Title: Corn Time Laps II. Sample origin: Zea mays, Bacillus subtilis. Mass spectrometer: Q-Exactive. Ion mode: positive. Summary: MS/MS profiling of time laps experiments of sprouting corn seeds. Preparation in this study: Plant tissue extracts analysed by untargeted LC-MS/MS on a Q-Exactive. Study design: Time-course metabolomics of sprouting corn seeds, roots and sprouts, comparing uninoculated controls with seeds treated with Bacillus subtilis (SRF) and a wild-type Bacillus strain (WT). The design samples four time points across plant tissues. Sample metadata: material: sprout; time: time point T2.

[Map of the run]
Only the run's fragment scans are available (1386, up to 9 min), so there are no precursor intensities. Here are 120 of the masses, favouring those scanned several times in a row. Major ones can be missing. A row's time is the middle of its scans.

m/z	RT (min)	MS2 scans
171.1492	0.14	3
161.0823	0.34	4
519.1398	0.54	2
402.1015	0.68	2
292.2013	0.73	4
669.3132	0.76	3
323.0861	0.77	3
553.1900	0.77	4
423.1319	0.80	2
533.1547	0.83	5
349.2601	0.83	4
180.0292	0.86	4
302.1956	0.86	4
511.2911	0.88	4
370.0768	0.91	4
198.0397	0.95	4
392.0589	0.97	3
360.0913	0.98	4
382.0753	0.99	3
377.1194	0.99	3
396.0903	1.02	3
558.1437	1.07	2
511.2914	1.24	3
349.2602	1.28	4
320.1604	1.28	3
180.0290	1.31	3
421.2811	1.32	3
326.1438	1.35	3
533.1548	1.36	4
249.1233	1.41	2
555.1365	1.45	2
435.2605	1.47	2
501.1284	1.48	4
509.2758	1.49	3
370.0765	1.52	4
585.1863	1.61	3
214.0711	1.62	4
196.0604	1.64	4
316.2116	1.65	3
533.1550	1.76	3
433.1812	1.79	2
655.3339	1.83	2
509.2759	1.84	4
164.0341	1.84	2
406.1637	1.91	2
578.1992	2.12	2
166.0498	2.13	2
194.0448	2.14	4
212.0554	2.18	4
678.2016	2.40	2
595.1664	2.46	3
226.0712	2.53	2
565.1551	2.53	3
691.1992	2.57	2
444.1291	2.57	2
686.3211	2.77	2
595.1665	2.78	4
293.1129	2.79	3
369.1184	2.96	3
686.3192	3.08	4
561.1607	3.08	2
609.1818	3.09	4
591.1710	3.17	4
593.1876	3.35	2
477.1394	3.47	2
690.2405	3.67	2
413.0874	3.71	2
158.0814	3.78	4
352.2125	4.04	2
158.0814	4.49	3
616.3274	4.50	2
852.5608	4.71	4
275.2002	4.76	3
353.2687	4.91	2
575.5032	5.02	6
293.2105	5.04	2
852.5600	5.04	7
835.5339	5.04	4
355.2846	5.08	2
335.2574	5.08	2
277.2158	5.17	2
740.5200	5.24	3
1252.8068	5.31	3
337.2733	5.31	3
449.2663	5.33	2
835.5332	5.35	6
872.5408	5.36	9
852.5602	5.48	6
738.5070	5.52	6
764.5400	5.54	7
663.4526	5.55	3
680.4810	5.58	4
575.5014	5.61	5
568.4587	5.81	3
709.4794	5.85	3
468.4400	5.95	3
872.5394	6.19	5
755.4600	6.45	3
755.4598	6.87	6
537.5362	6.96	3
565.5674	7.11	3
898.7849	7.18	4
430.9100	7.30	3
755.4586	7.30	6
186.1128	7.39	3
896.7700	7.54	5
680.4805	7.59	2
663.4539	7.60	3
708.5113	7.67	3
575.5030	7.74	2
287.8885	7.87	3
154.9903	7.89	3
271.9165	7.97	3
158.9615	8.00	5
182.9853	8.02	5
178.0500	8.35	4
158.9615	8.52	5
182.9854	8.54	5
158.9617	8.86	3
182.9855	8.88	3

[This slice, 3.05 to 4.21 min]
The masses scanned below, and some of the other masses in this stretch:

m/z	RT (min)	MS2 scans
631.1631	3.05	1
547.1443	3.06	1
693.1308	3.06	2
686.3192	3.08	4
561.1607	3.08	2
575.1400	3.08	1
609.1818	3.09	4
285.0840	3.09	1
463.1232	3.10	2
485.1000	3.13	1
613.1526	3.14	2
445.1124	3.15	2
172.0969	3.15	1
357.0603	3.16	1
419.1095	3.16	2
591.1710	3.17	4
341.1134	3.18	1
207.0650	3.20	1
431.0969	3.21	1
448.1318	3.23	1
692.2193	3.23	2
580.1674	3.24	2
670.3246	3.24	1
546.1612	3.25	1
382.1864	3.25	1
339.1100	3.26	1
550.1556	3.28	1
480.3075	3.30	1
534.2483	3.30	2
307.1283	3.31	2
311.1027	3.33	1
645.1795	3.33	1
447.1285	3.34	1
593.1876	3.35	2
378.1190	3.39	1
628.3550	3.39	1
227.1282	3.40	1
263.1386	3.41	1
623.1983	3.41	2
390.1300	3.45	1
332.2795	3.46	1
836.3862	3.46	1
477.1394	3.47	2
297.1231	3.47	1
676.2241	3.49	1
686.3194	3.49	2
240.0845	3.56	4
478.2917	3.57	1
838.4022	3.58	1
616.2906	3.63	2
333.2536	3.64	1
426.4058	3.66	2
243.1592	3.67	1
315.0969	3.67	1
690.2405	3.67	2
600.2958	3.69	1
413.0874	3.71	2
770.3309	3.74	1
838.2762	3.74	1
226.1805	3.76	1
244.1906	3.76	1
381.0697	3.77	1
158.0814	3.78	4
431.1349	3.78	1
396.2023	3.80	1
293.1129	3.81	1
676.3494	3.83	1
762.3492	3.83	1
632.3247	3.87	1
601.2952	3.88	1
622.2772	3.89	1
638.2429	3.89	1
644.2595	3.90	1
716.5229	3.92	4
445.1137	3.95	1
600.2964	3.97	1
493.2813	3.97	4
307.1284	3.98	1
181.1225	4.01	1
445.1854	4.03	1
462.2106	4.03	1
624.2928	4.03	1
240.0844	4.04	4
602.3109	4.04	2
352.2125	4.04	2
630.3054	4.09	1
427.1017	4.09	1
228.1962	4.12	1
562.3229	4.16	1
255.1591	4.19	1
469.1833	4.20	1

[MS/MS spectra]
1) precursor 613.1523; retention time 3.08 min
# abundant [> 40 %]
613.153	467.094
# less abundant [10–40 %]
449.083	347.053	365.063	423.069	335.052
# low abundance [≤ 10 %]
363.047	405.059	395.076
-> [M+Na]+ of C28H30O14; a weak lead is 3'-O-Methylmaysin, COc1cc(-c2cc(=O)c3c(O)c(C4OC(C)C(=O)C(O)C4OC4OC(C)C(O)C(O)C4O)c(O)cc3o2)ccc1O or something close to it. Confidence 0.52. Likely class: Flavonoids.
Annotated peaks:
- m/z 613.153 precursor
- m/z 467.094 C22H20NaO10+
- m/z 449.083 C22H18NaO9+
- m/z 423.069 C20H16NaO9+
- m/z 405.059 C20H14NaO8+
- m/z 395.076 C21H15O8+
- m/z 365.063 C18H14NaO7+
- m/z 363.047 C18H12NaO7+
- m/z 347.053 C18H12NaO6+
- m/z 335.052 C17H12NaO6+

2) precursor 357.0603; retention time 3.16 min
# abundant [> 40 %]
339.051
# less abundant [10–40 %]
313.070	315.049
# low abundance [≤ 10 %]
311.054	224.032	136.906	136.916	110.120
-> Composition C18H13O8+; not identified further. Confidence 0.97.
Annotated peaks:
- m/z 339.051 C18H11O7+ (loss of H2O)
- m/z 315.049 C16H11O7+ (loss of C2H2O)
- m/z 313.070 C17H13O6+ (loss of CO2)

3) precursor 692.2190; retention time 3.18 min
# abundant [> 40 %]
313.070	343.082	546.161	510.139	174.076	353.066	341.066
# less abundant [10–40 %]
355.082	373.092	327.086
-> C32H38NO16+; most likely C32H37NO16 as [M+H]+. No structure assigned. Confidence 0.81.
Annotated peaks:
- m/z 546.161 C26H28NO12+
- m/z 510.139 C26H24NO10+
- m/z 373.092 C19H17O8+
- m/z 355.082 C19H15O7+
- m/z 353.066 C19H13O7+
- m/z 343.082 C18H15O7+
- m/z 341.066 C18H13O7+
- m/z 327.086 C18H15O6+
- m/z 313.070 C17H13O6+
- m/z 174.076 C7H12NO4+

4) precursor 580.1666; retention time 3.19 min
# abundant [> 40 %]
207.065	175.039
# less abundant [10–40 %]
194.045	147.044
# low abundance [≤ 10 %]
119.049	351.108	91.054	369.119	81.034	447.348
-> C26H30NO14+; most likely C26H29NO14 as [M+H]+. No structure assigned. Confidence 0.75. Likely class: Cinnamic acids and derivatives.
Annotated peaks:
- m/z 351.108 C17H19O8+
- m/z 207.065 C11H11O4+
- m/z 194.045 C9H8NO4+
- m/z 175.039 C10H7O3+
- m/z 147.044 C9H7O2+
- m/z 119.049 C8H7O+

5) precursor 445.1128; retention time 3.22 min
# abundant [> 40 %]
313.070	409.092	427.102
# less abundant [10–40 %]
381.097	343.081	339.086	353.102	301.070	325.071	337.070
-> Composition C22H21O10+; not identified further. Confidence 1.00. Likely class: Flavonoids.
Annotated peaks:
- m/z 427.102 C22H19O9+ (loss of H2O)
- m/z 409.092 C22H17O8+ (loss of 2 H2O)
- m/z 381.097 C21H17O7+ (loss of CH2O2 + H2O)
- m/z 353.102 C20H17O6+ (loss of C2H4O4)
- m/z 343.081 C18H15O7+
- m/z 339.086 C19H15O6+
- m/z 337.070 C19H13O6+
- m/z 325.071 C18H13O6+
- m/z 313.070 C17H13O6+
- m/z 301.070 C16H13O6+

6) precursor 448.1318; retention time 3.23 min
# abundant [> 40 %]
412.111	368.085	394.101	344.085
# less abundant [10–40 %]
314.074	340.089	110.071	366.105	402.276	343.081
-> Ion formula probably C22H23O10+. The selected precursor is its M+1 isotope peak.

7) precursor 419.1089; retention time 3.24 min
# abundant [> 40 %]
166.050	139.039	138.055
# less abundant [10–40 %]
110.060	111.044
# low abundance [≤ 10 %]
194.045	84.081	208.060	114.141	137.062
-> C19H19N2O9+ fits the precursor's mass; [M+H]+ of C19H18N2O9. Structure not assigned.
Annotated peaks:
- m/z 208.060 C10H10NO4+
- m/z 194.045 C9H8NO4+
- m/z 166.050 C8H8NO3+
- m/z 139.039 C7H7O3+
- m/z 138.055 C7H8NO2+
- m/z 111.044 C6H7O2+
- m/z 110.060 C6H8NO+
- m/z 84.081 C5H10N+

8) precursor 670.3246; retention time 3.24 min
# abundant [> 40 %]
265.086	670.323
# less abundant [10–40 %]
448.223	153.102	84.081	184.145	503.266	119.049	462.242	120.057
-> Formula candidates: C37H44N5O7+ 0.09. Fragments with one fitting formula: 153.102 C8H13N2O+, 84.081 C5H10N+.

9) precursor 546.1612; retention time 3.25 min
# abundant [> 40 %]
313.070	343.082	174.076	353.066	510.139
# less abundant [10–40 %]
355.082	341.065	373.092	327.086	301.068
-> Ion formula probably C26H28NO12+. Confidence 0.51.
Annotated peaks:
- m/z 510.139 C26H24NO10+ (loss of 2 H2O)
- m/z 373.092 C19H17O8+
- m/z 355.082 C19H15O7+
- m/z 353.066 C19H13O7+
- m/z 343.082 C18H15O7+
- m/z 341.065 C18H13O7+
- m/z 327.086 C18H15O6+
- m/z 313.070 C17H13O6+
- m/z 174.076 C7H12NO4+

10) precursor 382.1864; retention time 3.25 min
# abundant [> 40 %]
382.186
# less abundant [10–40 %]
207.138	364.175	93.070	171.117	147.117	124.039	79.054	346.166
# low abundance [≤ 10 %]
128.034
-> Ion formula probably C19H28NO7+. Confidence 0.81.
Annotated peaks:
- m/z 382.186 precursor
- m/z 364.175 C19H26NO6+ (loss of H2O)
- m/z 207.138 C13H19O2+
- m/z 171.117 C13H15+
- m/z 147.117 C11H15+
- m/z 128.034 C5H6NO3+
- m/z 124.039 C6H6NO2+
- m/z 93.070 C7H9+
- m/z 79.054 C6H7+

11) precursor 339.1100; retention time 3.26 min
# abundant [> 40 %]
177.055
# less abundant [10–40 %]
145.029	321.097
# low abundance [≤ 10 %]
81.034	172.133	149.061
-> Formula candidates: C16H20ClN2O4+ 0.28. Fragments with one fitting formula: 81.034 C5H5O+.

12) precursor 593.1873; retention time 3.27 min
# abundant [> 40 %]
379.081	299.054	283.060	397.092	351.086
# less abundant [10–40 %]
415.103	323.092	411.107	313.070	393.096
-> C28H33O14+; most likely C28H32O14 as [M+H]+. No structure assigned. Confidence 0.97.
Annotated peaks:
- m/z 415.103 C21H19O9+
- m/z 411.107 C22H19O8+
- m/z 397.092 C21H17O8+
- m/z 351.086 C20H15O6+
- m/z 323.092 C19H15O5+
- m/z 313.070 C17H13O6+
- m/z 299.054 C16H11O6+
- m/z 283.060 C16H11O5+

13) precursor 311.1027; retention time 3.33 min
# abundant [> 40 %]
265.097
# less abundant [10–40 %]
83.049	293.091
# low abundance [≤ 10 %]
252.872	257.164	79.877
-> C17H15N2O4+; most likely C17H14N2O4 as [M+H]+. No structure assigned. Confidence 0.88.
Structure candidates for C17H14N2O4 [M+H]+, most likely first:
- C=Cc1cc(CCc2nc3ccccc3o2)c(=O)[nH]c1C(=O)O (in silico) 14%
- O=C(O)C(Cc1ccccc1)n1c(=O)[nH]c2ccccc2c1=O 3%
- not listed 83%
Annotated peaks:
- m/z 265.097 C16H13N2O2+ (loss of CH2O2)
- m/z 83.049 C5H7O+

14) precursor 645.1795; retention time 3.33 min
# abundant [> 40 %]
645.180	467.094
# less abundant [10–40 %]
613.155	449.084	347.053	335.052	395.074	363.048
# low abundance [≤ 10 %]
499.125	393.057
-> C29H34NaO15+; most likely C29H34O15 as [M+Na]+. No structure assigned. Confidence 0.98. Likely class: Flavonoids.
Annotated peaks:
- m/z 645.180 precursor
- m/z 613.155 C28H30NaO14+ (loss of CH4O)
- m/z 499.125 C25H23O11+
- m/z 467.094 C22H20NaO10+
- m/z 449.084 C22H18NaO9+
- m/z 395.074 C19H16NaO8+
- m/z 393.057 C19H14NaO8+
- m/z 363.048 C18H12NaO7+
- m/z 347.053 C18H12NaO6+
- m/z 335.052 C17H12NaO6+

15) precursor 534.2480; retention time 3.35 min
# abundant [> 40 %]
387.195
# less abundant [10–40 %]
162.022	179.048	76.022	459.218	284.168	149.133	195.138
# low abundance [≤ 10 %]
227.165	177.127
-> C23H40N3O9S+; most likely C23H39N3O9S as [M+H]+. No structure assigned. Confidence 0.94. Likely class: Carboxylic acids and derivatives.
Annotated peaks:
- m/z 387.195 C18H31N2O5S+
- m/z 284.168 C15H26NO2S+
- m/z 227.165 C13H23O3+
- m/z 195.138 C12H19O2+
- m/z 177.127 C12H17O+
- m/z 162.022 C5H8NO3S+
- m/z 149.133 C11H17+
- m/z 76.022 C2H6NS+

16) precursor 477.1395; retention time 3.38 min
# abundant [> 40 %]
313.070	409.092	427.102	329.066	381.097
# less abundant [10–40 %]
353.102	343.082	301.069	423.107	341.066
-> C23H25O11+; most likely C23H24O11 as [M+H]+. No structure assigned. Confidence 1.00. Likely class: Flavonoids.
Annotated peaks:
- m/z 427.102 C22H19O9+
- m/z 423.107 C23H19O8+ (loss of 3 H2O)
- m/z 409.092 C22H17O8+
- m/z 381.097 C21H17O7+
- m/z 353.102 C20H17O6+
- m/z 343.082 C18H15O7+
- m/z 341.066 C18H13O7+
- m/z 329.066 C17H13O7+
- m/z 313.070 C17H13O6+

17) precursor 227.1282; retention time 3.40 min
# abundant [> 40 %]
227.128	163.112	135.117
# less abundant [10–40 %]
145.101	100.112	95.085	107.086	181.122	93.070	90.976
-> Composition C12H19O4+; not identified further. Confidence 1.00.
Annotated peaks:
- m/z 227.128 precursor
- m/z 181.122 C11H17O2+ (loss of CH2O2)
- m/z 163.112 C11H15O+ (loss of CH2O2 + H2O)
- m/z 145.101 C11H13+
- m/z 135.117 C10H15+ (loss of C2H4O4)
- m/z 107.086 C8H11+
- m/z 95.085 C7H11+
- m/z 93.070 C7H9+

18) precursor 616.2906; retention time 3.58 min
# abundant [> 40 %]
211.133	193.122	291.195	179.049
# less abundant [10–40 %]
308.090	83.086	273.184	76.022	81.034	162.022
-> Composition C28H46N3O10S+; not identified further. Confidence 0.97. Likely class: Carboxylic acids and derivatives.
Annotated peaks:
- m/z 308.090 C10H18N3O6S+
- m/z 291.195 C18H27O3+
- m/z 211.133 C12H19O3+
- m/z 193.122 C12H17O2+
- m/z 162.022 C5H8NO3S+
- m/z 83.086 C6H11+
- m/z 81.034 C5H5O+
- m/z 76.022 C2H6NS+

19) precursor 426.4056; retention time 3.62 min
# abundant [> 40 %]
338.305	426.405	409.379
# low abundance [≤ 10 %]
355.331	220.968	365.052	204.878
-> C25H52N3O2+; most likely C25H51N3O2 as [M+H]+. No structure assigned. Confidence 0.91.
Structure candidates for C25H51N3O2 [M+H]+, most likely first:
- CCCCCCCCCC(=O)CCCCCCCC(=O)NCCCNCCCCN (in silico) 9%
- CCCCCCCCCCC(=O)CCCCCCC(=O)NCCCNCCCCN (in silico) 4%
- not listed 87%
Annotated peaks:
- m/z 426.405 precursor
- m/z 409.379 C25H49N2O2+ (loss of NH3)
- m/z 355.331 C21H43N2O2+ (loss of C4H9N)
- m/z 338.305 C21H40NO2+ (loss of C4H12N2)

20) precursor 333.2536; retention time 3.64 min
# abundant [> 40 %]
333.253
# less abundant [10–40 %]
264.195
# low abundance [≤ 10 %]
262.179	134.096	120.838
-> Ion formula probably C20H33N2O2+. Confidence 0.62.
Annotated peaks:
- m/z 333.253 precursor
- m/z 264.195 C16H26NO2+ (loss of C4H7N)
- m/z 134.096 C9H12N+

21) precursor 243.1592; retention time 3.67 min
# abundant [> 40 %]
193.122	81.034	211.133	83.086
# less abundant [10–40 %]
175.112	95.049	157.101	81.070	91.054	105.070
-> C13H23O4+; most likely C13H22O4 as [M+H]+. No structure assigned. Confidence 0.95.
Annotated peaks:
- m/z 211.133 C12H19O3+ (loss of CH4O)
- m/z 193.122 C12H17O2+
- m/z 175.112 C12H15O+
- m/z 157.101 C12H13+
- m/z 105.070 C8H9+
- m/z 95.049 C6H7O+
- m/z 91.054 C7H7+
- m/z 83.086 C6H11+
- m/z 81.070 C6H9+
- m/z 81.034 C5H5O+

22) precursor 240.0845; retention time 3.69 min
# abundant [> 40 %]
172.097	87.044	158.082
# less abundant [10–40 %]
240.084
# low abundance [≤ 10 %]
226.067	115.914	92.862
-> C9H15NNaO5+; most likely C9H15NO5 as [M+Na]+. No structure assigned. Confidence 0.91. Likely class: Carboxylic acids and derivatives. This ion alone may not settle the call.
Annotated peaks:
- m/z 240.084 precursor
- m/z 172.097 C8H14NO3+ (loss of CHNaO2)
- m/z 158.082 C7H12NO3+ (loss of C2H3NaO2)
- m/z 87.044 C4H7O2+

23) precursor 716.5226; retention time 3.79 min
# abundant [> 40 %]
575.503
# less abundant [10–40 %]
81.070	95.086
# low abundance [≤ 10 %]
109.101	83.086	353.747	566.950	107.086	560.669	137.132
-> [M+H]+ of PE 34:2, C39H74NO8P (rule-based lipid annotation). Sum composition; the individual chains are not resolved.
Annotated peaks:
- m/z 575.503 C37H67O4+
- m/z 137.132 C10H17+
- m/z 109.101 C8H13+
- m/z 107.086 C8H11+
- m/z 95.086 C7H11+
- m/z 83.086 C6H11+
- m/z 81.070 C6H9+

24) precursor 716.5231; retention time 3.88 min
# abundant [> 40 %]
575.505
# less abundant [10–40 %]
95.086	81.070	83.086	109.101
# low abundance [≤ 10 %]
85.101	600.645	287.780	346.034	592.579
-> Fragments are those of a phosphatidylethanolamine. Mass fits PE 34:2, C39H74NO8P, as [M+H]+. Only the total of carbons and double bonds is known.
Annotated peaks:
- m/z 575.505 C37H67O4+
- m/z 109.101 C8H13+
- m/z 95.086 C7H11+
- m/z 85.101 C6H13+
- m/z 83.086 C6H11+
- m/z 81.070 C6H9+

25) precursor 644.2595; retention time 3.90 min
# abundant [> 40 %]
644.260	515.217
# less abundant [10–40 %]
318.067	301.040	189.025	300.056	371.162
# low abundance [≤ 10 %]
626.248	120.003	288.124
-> Neutral losses: H2O to 626.248, C5H7NO3 to 515.217.

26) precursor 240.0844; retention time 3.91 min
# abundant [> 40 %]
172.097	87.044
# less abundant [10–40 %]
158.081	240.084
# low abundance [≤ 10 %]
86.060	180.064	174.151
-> C9H15NNaO5+; most likely C9H15NO5 as [M+Na]+. No structure assigned. Confidence 0.92. Likely class: Carboxylic acids and derivatives. This ion alone may not settle the call.
Annotated peaks:
- m/z 240.084 precursor
- m/z 172.097 C8H14NO3+ (loss of CHNaO2)
- m/z 158.081 C7H12NO3+ (loss of C2H3NaO2)
- m/z 87.044 C4H7O2+
- m/z 86.060 C4H8NO+

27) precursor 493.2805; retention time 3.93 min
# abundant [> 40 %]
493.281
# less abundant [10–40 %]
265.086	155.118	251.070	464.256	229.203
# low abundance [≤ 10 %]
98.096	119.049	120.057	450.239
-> [M+H]+ of C28H36N4O4; a weak lead is O=C1C2c3cc(ccc3OC2c2ccc(O)cc2)C2CC(O)=NCCCN1CCCCNCCCN2 or something close to it. Confidence 0.52. Likely class: 2-arylbenzofuran flavonoids.
Structure candidates for C28H36N4O4 [M+H]+, most likely first:
- O=C1C2c3cc(ccc3OC2c2ccc(O)cc2)C2CC(O)=NCCCN1CCCCNCCCN2 35%
- O=C1CC2NCCCNCCCCN(CCCN1)C(=O)C=Cc1ccc(O)c(c1)Oc1ccc2cc1 12%
- O=C1CC2NCCCNCCCCN(CCCN1)C(=O)C1c3c(cccc32)OC1c1ccc(O)cc1 11%
- O=C1CC2NCCCCNCCCN(CCCN1)C(=O)C1c3cc2ccc3OC1c1ccc(O)cc1 6%
- not listed 36%
Annotated peaks:
- m/z 493.281 precursor
- m/z 464.256 C27H34N3O4+ (loss of CH3N)
- m/z 450.239 C26H32N3O4+ (loss of C2H5N)
- m/z 265.086 C17H13O3+
- m/z 251.070 C16H11O3+
- m/z 229.203 C11H25N4O+
- m/z 155.118 C8H15N2O+
- m/z 120.057 C8H8O+•
- m/z 119.049 C8H7O+
- m/z 98.096 C6H12N+

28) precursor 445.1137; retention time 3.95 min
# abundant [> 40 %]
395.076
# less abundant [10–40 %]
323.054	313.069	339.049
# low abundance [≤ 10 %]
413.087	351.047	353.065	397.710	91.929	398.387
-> Ion formula probably C22H21O10+. Confidence 0.68.
Annotated peaks:
- m/z 413.087 C21H17O9+ (loss of CH4O)
- m/z 395.076 C21H15O8+
- m/z 339.049 C18H11O7+
- m/z 323.054 C18H11O6+

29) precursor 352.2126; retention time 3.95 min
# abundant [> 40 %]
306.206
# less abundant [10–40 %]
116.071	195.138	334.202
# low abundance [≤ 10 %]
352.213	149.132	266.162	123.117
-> C19H30NO5+; most likely C19H29NO5 as [M+H]+. No structure assigned. Confidence 0.94. Likely class: Carboxylic acids and derivatives.
Annotated peaks:
- m/z 352.213 precursor
- m/z 334.202 C19H28NO4+ (loss of H2O)
- m/z 306.206 C18H28NO3+ (loss of CH2O2)
- m/z 195.138 C12H19O2+
- m/z 116.071 C5H10NO2+

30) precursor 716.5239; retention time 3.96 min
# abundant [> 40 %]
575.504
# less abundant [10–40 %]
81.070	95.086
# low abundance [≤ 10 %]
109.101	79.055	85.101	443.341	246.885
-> PE 34:2, C39H74NO8P, [M+H]+; phosphatidylethanolamine by its class-specific fragments. Only the total of carbons and double bonds is known.
Annotated peaks:
- m/z 575.504 C37H67O4+
- m/z 109.101 C8H13+
- m/z 95.086 C7H11+
- m/z 85.101 C6H13+
- m/z 81.070 C6H9+
- m/z 79.055 C6H7+

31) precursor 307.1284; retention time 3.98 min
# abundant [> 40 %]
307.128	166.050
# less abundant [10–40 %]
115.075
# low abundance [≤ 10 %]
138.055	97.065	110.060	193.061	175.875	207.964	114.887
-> Formula candidates: C15H19N2O5+ 0.77. The first would be C15H18N2O5 as [M+H]+. If C15H19N2O5+: fragment formulas: 166.050 C8H8NO3+, 138.055 C7H8NO2+, 115.075 C6H11O2+, 97.065 C6H9O+.

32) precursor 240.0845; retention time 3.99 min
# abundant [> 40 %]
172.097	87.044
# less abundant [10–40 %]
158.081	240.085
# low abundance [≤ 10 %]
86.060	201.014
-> C9H15NNaO5+; most likely C9H15NO5 as [M+Na]+. No structure assigned. Confidence 0.91. Likely class: Carboxylic acids and derivatives. This ion alone may not settle the call.
Annotated peaks:
- m/z 240.085 precursor
- m/z 172.097 C8H14NO3+ (loss of CHNaO2)
- m/z 158.081 C7H12NO3+ (loss of C2H3NaO2)
- m/z 87.044 C4H7O2+

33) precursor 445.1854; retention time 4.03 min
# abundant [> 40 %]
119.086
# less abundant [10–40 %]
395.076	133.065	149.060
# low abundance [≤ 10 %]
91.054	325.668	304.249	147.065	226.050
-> Ion formula probably C24H29O8+. Confidence 0.68.
Annotated peaks:
- m/z 149.060 C9H9O2+
- m/z 133.065 C9H9O+
- m/z 119.086 C9H11+
- m/z 91.054 C7H7+

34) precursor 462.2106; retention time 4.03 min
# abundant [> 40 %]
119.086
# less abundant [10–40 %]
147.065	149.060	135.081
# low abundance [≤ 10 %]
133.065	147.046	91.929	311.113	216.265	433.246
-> Ion formula probably C24H32NO8+. A better scan would help confirm this. Confidence 0.54.
Annotated peaks:
- m/z 311.113 C15H19O7+
- m/z 149.060 C9H9O2+
- m/z 147.065 C6H11O4+
- m/z 135.081 C9H11O+
- m/z 133.065 C9H9O+
- m/z 119.086 C9H11+

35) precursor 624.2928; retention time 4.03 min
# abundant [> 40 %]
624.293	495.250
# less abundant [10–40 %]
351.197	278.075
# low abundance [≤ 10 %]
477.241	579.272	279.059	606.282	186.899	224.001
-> Ion formula probably C28H47N3NaO9S+. Confidence 0.83. Likely class: Carboxylic acids and derivatives.
Annotated peaks:
- m/z 624.293 precursor
- m/z 606.282 C28H45N3NaO8S+ (loss of H2O)
- m/z 579.272 C27H44N2NaO8S+ (loss of CH3NO)
- m/z 495.250 C23H40N2NaO6S+
- m/z 351.197 C18H32NaO3S+

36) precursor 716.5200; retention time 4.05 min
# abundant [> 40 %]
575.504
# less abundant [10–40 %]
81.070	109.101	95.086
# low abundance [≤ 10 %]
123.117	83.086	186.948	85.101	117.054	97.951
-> Level 3: PE 34:2 | C39H74NO8P | [M+H]+. Only the total of carbons and double bonds is known.
Annotated peaks:
- m/z 575.504 C37H67O4+
- m/z 123.117 C9H15+
- m/z 109.101 C8H13+
- m/z 95.086 C7H11+
- m/z 81.070 C6H9+

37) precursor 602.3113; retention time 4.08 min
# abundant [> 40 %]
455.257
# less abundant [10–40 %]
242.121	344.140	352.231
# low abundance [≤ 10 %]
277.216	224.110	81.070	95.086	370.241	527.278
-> Ion formula probably C28H48N3O9S+. Confidence 0.79. Likely class: Carboxylic acids and derivatives. A better scan would help confirm this.
Annotated peaks:
- m/z 527.278 C26H43N2O7S+ (loss of C2H5NO2)
- m/z 455.257 C23H39N2O5S+
- m/z 370.241 C20H36NO3S+
- m/z 352.231 C20H34NO2S+
- m/z 344.140 C15H24N2O5S+•
- m/z 277.216 C18H29O2+
- m/z 242.121 C12H20NO2S+
- m/z 224.110 C12H18NOS+
- m/z 95.086 C7H11+
- m/z 81.070 C6H9+

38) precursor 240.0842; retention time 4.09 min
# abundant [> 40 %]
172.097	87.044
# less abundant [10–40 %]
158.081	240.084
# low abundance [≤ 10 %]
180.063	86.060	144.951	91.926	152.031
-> C9H15NNaO5+; most likely C9H15NO5 as [M+Na]+. No structure assigned. Confidence 0.92. Likely class: Carboxylic acids and derivatives. This ion alone may not settle the call.
Annotated peaks:
- m/z 240.084 precursor
- m/z 172.097 C8H14NO3+ (loss of CHNaO2)
- m/z 158.081 C7H12NO3+ (loss of C2H3NaO2)
- m/z 87.044 C4H7O2+

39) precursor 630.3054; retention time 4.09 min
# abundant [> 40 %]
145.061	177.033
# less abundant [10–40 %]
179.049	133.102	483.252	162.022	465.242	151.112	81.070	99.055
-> Ion formula probably C29H48N3O10S+. A better scan would help confirm this. Confidence 0.74.
Annotated peaks:
- m/z 483.252 C24H39N2O6S+
- m/z 465.242 C24H37N2O5S+
- m/z 162.022 C5H8NO3S+
- m/z 151.112 C10H15O+
- m/z 145.061 C5H9N2O3+
- m/z 133.102 C10H13+
- m/z 99.055 C4H7N2O+
- m/z 81.070 C6H9+

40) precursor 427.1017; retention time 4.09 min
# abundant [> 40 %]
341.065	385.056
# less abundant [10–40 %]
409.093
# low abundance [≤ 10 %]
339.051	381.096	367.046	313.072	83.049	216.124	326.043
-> Composition C22H19O9+; not identified further. Confidence 0.99.
Annotated peaks:
- m/z 409.093 C22H17O8+ (loss of H2O)
- m/z 385.056 C19H13O9+ (loss of C3H6)
- m/z 381.096 C21H17O7+ (loss of CH2O2)
- m/z 367.046 C19H11O8+ (loss of C3H8O)
- m/z 341.065 C18H13O7+ (loss of C4H6O2)
- m/z 339.051 C18H11O7+ (loss of C4H8O2)
- m/z 313.072 C17H13O6+
- m/z 83.049 C5H7O+

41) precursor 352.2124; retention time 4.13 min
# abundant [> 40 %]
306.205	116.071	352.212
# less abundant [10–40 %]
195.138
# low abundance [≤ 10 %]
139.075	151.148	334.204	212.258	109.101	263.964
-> C19H30NO5+; most likely C19H29NO5 as [M+H]+. No structure assigned. Confidence 0.94. Likely class: Carboxylic acids and derivatives.
Annotated peaks:
- m/z 352.212 precursor
- m/z 195.138 C12H19O2+
- m/z 151.148 C11H19+
- m/z 139.075 C8H11O2+
- m/z 116.071 C5H10NO2+
- m/z 109.101 C8H13+

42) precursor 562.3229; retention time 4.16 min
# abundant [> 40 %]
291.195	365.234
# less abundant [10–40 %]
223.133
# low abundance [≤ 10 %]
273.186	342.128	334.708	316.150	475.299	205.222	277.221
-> Ion formula probably C27H48NO11+. A better scan would help confirm this. Confidence 0.76.
Annotated peaks:
- m/z 365.234 C21H33O5+
- m/z 291.195 C18H27O3+
- m/z 273.186 C18H25O2+
- m/z 223.133 C13H19O3+

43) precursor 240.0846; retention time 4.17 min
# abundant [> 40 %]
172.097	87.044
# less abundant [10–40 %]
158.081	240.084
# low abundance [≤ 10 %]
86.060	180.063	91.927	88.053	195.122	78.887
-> C9H15NNaO5+; most likely C9H15NO5 as [M+Na]+. No structure assigned. Confidence 0.87. Likely class: Carboxylic acids and derivatives. This ion alone may not settle the call.
Annotated peaks:
- m/z 240.084 precursor
- m/z 172.097 C8H14NO3+ (loss of CHNaO2)
- m/z 158.081 C7H12NO3+ (loss of C2H3NaO2)
- m/z 87.044 C4H7O2+
- m/z 86.060 C4H8NO+

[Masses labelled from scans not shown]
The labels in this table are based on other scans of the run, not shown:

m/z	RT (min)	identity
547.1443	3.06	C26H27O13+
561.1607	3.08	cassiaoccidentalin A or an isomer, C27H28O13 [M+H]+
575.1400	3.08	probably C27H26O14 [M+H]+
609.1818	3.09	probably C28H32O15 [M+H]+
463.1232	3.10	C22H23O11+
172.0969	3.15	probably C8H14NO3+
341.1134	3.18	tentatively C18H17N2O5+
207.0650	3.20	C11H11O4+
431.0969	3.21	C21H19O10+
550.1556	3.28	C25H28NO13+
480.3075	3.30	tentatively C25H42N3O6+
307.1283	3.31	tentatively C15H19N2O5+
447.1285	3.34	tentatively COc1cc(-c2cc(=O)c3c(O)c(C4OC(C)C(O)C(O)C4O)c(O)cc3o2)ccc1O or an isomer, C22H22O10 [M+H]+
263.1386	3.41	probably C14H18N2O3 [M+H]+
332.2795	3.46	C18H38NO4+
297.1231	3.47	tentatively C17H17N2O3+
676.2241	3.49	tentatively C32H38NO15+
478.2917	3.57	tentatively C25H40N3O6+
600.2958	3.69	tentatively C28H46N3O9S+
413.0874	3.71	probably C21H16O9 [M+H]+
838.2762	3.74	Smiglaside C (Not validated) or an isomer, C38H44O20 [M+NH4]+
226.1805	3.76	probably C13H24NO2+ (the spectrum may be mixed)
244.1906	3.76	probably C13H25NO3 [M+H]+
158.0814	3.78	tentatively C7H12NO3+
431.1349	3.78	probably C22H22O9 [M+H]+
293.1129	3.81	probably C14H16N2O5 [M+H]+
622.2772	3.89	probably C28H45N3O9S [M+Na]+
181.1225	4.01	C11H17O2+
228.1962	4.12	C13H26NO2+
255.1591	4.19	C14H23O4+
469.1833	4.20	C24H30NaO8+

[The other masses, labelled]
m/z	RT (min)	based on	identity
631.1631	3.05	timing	probably [M+Na]+ of the molecule that gives 609.1818 (C28H32O15)
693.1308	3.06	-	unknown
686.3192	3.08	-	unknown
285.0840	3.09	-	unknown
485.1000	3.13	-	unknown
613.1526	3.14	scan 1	tentatively 3'-O-Methylmaysin or an isomer, C28H30O14 [M+Na]+
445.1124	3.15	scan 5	C22H21O10+
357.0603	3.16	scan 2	C18H13O8+
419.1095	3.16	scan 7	probably C19H18N2O9 [M+H]+
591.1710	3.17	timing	probably [M+H]+ of the molecule that gives 613.1526 (tentatively 3'-O-Methylmaysin or an isomer)
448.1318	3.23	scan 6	perhaps an isotope peak of C22H23O10+
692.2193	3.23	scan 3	probably C32H37NO16 [M+H]+
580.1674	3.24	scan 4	probably C26H29NO14 [M+H]+
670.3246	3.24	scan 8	unknown
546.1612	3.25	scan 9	tentatively C26H28NO12+
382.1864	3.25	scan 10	tentatively C19H28NO7+
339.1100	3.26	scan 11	unknown
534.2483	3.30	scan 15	probably C23H39N3O9S [M+H]+
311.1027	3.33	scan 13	probably C17H14N2O4 [M+H]+
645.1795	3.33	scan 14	probably C29H34O15 [M+Na]+
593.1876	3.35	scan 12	probably C28H32O14 [M+H]+
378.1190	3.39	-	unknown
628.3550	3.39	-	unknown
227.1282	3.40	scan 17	C12H19O4+
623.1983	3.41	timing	probably [M+H]+ of the molecule that gives 645.1795 (C29H34O15)
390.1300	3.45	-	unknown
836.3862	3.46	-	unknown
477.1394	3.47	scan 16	probably C23H24O11 [M+H]+
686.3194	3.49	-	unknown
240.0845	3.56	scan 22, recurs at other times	probably C9H15NO5 [M+Na]+ (perhaps background, or a peak's tail)
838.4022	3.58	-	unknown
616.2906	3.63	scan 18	C28H46N3O10S+
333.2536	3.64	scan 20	tentatively C20H33N2O2+
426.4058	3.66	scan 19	probably C25H51N3O2 [M+H]+
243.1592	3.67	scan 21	probably C13H22O4 [M+H]+
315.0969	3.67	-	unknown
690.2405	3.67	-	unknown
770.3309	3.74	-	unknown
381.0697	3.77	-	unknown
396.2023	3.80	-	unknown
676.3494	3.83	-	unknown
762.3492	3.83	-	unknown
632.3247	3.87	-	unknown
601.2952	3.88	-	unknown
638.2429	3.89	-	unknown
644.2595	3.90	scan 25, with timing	probably [M+2Na-H]+ of the molecule that gives 622.2772 (C28H45N3O9S)
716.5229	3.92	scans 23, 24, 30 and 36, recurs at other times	PE 34:2, C39H74NO8P [M+H]+ (perhaps background, or a peak's tail)
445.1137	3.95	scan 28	tentatively C22H21O10+
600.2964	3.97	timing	probably [M+H]+ of the molecule that gives 622.2772 (C28H45N3O9S)
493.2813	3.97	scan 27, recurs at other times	tentatively O=C1C2c3cc(ccc3OC2c2ccc(O)cc2)C2CC(O)=NCCCN1CCCCNCCCN2 or an isomer, C28H36N4O4 [M+H]+ (perhaps background, or a peak's tail)
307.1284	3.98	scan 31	unknown
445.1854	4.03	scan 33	tentatively C24H29O8+
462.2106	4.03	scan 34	tentatively C24H32NO8+
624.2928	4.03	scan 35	tentatively C28H47N3NaO9S+
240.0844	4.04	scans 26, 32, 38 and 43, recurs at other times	probably C9H15NO5 [M+Na]+ (perhaps background, or a peak's tail)
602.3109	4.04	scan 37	tentatively C28H48N3O9S+
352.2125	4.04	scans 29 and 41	probably C19H29NO5 [M+H]+
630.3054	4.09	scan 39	tentatively C29H48N3O10S+
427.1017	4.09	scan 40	C22H19O9+
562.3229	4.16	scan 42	tentatively C27H48NO11+

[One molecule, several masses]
- At 3.09 min, 2 masses probably come from one molecule, C28H32O15: 609.1818 [M+H]+ and 631.1631 [M+Na]+.
- At 3.14 min, 2 masses probably come from one molecule, tentatively 3'-O-Methylmaysin or an isomer (C28H30O14): 613.1526 [M+Na]+ and 591.1710 [M+H]+.
- At 3.33 min, 2 masses probably come from one molecule, C29H34O15: 645.1795 [M+Na]+ and 623.1983 [M+H]+.
- At 3.89 min, 3 masses probably come from one molecule, C28H45N3O9S: 622.2772 [M+Na]+, 600.2964 [M+H]+ and 644.2595 [M+2Na-H]+.